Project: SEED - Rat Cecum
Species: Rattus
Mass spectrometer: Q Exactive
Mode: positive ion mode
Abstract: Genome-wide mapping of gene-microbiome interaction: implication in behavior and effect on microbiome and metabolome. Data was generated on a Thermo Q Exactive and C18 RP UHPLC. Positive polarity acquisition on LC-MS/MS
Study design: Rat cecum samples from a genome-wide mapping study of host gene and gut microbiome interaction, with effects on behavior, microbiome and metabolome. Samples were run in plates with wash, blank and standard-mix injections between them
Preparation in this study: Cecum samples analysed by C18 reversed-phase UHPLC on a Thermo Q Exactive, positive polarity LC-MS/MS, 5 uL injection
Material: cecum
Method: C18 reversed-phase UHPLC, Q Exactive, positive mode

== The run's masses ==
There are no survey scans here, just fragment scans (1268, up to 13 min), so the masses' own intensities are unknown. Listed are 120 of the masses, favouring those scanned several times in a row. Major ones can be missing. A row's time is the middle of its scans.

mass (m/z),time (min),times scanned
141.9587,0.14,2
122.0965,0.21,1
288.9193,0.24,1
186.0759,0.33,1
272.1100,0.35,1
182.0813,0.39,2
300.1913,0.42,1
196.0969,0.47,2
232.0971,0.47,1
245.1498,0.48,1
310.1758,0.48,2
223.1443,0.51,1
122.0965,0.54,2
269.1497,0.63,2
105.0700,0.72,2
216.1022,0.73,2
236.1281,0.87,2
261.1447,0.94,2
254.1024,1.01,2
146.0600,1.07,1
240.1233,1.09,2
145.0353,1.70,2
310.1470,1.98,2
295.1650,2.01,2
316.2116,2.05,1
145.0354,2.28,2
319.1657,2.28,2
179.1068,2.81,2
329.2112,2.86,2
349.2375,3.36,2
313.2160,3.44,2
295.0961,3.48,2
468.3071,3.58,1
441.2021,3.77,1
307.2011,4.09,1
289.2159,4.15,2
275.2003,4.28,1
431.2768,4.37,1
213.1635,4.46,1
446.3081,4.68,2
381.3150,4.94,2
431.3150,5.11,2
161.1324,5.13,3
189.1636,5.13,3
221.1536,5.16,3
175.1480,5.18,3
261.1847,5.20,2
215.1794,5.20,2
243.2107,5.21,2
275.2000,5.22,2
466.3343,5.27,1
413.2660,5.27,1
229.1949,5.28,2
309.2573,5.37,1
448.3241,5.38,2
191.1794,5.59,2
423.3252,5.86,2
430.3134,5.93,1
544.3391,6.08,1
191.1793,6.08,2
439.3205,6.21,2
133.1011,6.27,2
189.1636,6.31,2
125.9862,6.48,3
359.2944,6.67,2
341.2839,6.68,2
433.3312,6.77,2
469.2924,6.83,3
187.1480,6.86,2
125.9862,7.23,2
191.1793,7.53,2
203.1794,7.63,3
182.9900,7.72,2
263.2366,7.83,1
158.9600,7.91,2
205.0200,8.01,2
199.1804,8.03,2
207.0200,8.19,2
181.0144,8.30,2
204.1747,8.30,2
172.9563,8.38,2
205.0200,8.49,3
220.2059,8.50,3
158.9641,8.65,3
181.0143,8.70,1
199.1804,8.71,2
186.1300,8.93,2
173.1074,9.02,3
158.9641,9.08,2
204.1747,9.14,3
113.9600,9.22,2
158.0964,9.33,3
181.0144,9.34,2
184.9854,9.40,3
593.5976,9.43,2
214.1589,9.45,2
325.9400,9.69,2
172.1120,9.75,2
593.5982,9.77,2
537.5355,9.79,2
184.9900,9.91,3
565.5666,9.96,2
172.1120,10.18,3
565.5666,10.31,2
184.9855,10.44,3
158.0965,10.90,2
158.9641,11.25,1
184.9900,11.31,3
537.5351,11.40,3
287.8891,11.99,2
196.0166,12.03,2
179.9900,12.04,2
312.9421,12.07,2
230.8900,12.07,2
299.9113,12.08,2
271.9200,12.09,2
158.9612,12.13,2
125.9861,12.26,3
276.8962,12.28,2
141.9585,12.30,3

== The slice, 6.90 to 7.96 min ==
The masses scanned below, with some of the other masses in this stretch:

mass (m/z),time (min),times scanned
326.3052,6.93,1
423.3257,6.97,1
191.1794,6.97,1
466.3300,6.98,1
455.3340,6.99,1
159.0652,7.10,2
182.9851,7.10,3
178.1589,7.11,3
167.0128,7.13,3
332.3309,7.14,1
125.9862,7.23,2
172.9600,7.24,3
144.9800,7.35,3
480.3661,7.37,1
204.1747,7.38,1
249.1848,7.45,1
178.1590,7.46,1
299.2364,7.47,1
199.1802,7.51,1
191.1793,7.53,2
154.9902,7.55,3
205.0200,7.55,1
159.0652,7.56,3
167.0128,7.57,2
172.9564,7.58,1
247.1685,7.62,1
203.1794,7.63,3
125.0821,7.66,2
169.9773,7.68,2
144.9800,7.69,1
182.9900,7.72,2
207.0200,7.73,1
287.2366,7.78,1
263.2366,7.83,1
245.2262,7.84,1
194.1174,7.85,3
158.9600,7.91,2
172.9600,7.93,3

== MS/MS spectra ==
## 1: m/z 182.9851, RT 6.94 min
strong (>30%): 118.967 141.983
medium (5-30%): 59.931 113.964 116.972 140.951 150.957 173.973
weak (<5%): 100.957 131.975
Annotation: Reads as inorganic or metal-containing ion. Confidence 0.80.

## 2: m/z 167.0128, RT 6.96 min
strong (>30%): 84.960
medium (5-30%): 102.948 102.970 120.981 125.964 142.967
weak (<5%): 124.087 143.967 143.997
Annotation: Reads as inorganic or metal-containing ion. Confidence 0.80.

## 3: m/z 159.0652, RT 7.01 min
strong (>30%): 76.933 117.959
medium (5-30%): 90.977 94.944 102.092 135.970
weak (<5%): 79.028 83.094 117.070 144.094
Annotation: Reads as inorganic or metal-containing ion. A better scan would help confirm this. Confidence 0.78.

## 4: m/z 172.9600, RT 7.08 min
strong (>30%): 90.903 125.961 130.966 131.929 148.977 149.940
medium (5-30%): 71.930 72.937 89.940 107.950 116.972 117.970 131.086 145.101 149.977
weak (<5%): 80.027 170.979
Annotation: Reads as inorganic or metal-containing ion. Confidence 0.80.

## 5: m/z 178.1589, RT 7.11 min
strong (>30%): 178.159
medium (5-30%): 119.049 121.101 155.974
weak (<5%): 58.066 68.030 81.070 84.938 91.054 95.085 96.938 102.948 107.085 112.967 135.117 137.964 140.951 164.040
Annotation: The ion is C12H20N+.

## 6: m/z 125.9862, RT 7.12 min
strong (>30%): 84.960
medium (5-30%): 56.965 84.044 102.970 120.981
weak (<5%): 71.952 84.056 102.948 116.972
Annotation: Reads as calcium adduct ion (CaC3H4NO2+). Confidence 0.65.

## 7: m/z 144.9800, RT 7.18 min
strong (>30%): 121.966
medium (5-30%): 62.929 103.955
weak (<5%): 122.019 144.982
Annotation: Reads as inorganic or metal-containing ion. A better scan would help confirm this. Confidence 0.78.

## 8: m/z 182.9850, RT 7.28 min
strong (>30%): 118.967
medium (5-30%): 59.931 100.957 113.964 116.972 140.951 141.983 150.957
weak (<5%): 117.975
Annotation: Reads as inorganic or metal-containing ion. Confidence 0.80.

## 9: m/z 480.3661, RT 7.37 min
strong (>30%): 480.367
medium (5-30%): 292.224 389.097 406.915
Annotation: The ion is C26H51NNaO5+. Confidence 0.92.
Peaks: 480.367 precursor; 292.224 C16H31NNaO2+

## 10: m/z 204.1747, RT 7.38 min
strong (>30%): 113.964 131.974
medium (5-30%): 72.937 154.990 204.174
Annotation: Ion formula probably C14H22N+. Another ion of the same compound would help confirm this. Some main peaks are unassigned, so the spectrum may be mixed.

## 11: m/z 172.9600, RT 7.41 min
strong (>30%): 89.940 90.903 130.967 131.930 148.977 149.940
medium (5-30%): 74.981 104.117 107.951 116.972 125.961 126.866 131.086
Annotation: Reads as inorganic or metal-containing ion. Confidence 0.80.

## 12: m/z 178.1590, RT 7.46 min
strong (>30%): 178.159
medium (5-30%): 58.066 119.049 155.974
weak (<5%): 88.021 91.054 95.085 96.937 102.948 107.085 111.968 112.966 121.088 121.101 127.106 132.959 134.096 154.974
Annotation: The ion is C12H20N+.

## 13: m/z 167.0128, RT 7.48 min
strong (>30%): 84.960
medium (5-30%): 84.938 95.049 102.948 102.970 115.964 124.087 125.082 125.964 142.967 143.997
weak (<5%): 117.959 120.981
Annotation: Reads as inorganic or metal-containing ion. Confidence 0.80.

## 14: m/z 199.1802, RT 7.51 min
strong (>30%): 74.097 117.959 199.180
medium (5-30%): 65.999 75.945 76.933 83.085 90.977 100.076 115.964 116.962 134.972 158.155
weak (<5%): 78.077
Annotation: Likely formula C11H22N2O ([M+H]+, ion C11H23N2O+). Confidence 0.76.
Peaks: 199.180 precursor; 158.155 C9H20NO+; 100.076 C5H10NO+; 83.085 C6H11+; 74.097 C4H12N+
Ranked candidates for C11H22N2O [M+H]+: 3-cyclohexyl-1,1-diethylurea, CCN(CC)C(=O)NC1CCCCC1 (0.49); none of these (0.51)

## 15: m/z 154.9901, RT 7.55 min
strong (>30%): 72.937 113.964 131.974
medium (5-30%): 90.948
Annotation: Reads as inorganic or metal-containing ion. Confidence 0.80.

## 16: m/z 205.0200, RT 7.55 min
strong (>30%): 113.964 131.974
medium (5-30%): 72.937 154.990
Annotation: Reads as inorganic or metal-containing ion. Confidence 0.80.

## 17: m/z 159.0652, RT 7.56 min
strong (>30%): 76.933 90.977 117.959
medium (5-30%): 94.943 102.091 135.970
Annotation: Reads as inorganic or metal-containing ion. A better scan would help confirm this. Confidence 0.78.

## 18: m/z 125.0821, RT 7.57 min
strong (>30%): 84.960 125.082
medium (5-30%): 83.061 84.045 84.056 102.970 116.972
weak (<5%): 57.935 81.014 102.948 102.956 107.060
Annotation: Likely formula C5H8N4 ([M+H]+, ion C5H9N4+).

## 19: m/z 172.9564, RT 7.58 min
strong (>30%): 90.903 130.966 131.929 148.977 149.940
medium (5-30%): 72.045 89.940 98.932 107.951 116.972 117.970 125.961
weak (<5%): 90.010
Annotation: Reads as inorganic or metal-containing ion. Confidence 0.80.

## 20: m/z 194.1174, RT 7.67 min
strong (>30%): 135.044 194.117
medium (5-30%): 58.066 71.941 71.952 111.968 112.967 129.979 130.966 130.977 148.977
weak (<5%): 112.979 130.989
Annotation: Likely formula C11H16NO2 ([M]+, ion C11H16NO2+).

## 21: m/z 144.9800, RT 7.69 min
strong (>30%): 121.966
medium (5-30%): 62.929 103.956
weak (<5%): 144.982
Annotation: Reads as inorganic or metal-containing ion. A better scan would help confirm this. Confidence 0.78.

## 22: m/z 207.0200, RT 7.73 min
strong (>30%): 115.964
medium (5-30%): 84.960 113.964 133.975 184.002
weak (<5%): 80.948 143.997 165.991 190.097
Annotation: Reads as inorganic or metal-containing ion. Confidence 0.80.

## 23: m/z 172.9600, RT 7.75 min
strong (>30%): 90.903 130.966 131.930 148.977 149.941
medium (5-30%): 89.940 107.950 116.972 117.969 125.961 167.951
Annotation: Reads as inorganic or metal-containing ion. Confidence 0.80.

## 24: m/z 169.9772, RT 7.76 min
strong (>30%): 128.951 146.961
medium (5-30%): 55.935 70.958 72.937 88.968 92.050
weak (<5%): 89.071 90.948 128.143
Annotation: Reads as inorganic or metal-containing ion. Confidence 0.80.

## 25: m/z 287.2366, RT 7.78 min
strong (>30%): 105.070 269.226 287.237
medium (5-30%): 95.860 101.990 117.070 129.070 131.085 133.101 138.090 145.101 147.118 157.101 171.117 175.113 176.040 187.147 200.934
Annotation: The ion is C20H31O+. A better scan would help confirm this. Confidence 0.97.
Peaks: 287.237 precursor; 269.226 C20H29+; 175.113 C12H15O+; 171.117 C13H15+; 157.101 C12H13+; 147.118 C11H15+; 145.101 C11H13+; 133.101 C10H13+; 131.085 C10H11+; 129.070 C10H9+; 117.070 C9H9+; 105.070 C8H9+
Ranked candidates for C20H32O2 [M+H-H2O]+: 6-(4-octylphenyl)hexanoic acid, CCCCCCCCc1ccc(CCCCCC(=O)O)cc1 (0.13); 13-(4-methylphenyl)tridecanoic acid, Cc1ccc(CCCCCCCCCCCCC(=O)O)cc1 (0.04); none of these (0.83)

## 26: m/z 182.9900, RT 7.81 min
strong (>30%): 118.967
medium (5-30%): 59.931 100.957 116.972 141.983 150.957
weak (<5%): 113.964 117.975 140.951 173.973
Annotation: Reads as inorganic or metal-containing ion. Confidence 0.80.

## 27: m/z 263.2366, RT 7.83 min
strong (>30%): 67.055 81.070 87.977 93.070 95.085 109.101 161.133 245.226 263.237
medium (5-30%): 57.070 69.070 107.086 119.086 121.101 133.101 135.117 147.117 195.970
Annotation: The ion is C18H31O+. Confidence 1.00.
Peaks: 263.237 precursor; 245.226 C18H29+; 161.133 C12H17+; 147.117 C11H15+; 135.117 C10H15+; 133.101 C10H13+; 121.101 C9H13+; 119.086 C9H11+; 109.101 C8H13+; 107.086 C8H11+; 95.085 C7H11+; 93.070 C7H9+; 81.070 C6H9+; 69.070 C5H9+; 67.055 C5H7+; 57.070 C4H9+

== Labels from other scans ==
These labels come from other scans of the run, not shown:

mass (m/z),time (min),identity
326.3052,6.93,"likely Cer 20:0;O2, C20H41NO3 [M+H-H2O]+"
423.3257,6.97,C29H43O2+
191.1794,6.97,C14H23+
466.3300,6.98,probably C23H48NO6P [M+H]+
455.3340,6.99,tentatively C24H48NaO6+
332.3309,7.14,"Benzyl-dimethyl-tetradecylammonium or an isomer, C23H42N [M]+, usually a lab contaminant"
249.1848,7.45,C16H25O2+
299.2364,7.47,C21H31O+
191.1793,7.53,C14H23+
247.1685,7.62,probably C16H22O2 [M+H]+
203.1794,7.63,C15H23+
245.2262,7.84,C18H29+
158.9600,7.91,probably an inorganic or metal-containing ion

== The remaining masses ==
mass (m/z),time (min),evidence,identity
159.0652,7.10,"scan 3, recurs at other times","probably an inorganic or metal-containing ion (perhaps background, or a peak's tail)"
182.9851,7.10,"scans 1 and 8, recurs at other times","probably an inorganic or metal-containing ion (perhaps background, or a peak's tail)"
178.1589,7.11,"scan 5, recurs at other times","probably C12H20N+ (perhaps background, or a peak's tail)"
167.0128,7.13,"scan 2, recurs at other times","probably an inorganic or metal-containing ion (perhaps background, or a peak's tail)"
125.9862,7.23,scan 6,probably a calcium adduct ion
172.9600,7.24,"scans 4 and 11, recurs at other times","probably an inorganic or metal-containing ion (perhaps background, or a peak's tail)"
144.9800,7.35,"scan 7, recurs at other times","probably an inorganic or metal-containing ion (perhaps background, or a peak's tail)"
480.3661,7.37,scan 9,C26H51NNaO5+
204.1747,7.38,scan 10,tentatively C14H22N+ (the spectrum may be mixed)
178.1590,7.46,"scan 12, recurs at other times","probably C12H20N+ (perhaps background, or a peak's tail)"
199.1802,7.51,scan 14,probably C11H22N2O [M+H]+
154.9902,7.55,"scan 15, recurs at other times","probably an inorganic or metal-containing ion (perhaps background, or a peak's tail)"
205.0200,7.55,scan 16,probably an inorganic or metal-containing ion
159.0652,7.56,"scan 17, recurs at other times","probably an inorganic or metal-containing ion (perhaps background, or a peak's tail)"
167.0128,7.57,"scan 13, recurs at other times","probably an inorganic or metal-containing ion (perhaps background, or a peak's tail)"
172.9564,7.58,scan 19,probably an inorganic or metal-containing ion
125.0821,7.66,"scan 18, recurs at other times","probably C5H8N4 [M+H]+ (perhaps background, or a peak's tail)"
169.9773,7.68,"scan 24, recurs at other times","probably an inorganic or metal-containing ion (perhaps background, or a peak's tail)"
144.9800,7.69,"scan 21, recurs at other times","probably an inorganic or metal-containing ion (perhaps background, or a peak's tail)"
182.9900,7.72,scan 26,probably an inorganic or metal-containing ion
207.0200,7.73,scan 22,probably an inorganic or metal-containing ion
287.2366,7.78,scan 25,probably C20H31O+
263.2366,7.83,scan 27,C18H31O+
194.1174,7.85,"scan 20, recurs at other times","probably C11H16NO2 [M]+ (perhaps background, or a peak's tail)"
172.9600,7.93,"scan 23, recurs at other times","probably an inorganic or metal-containing ion (perhaps background, or a peak's tail)"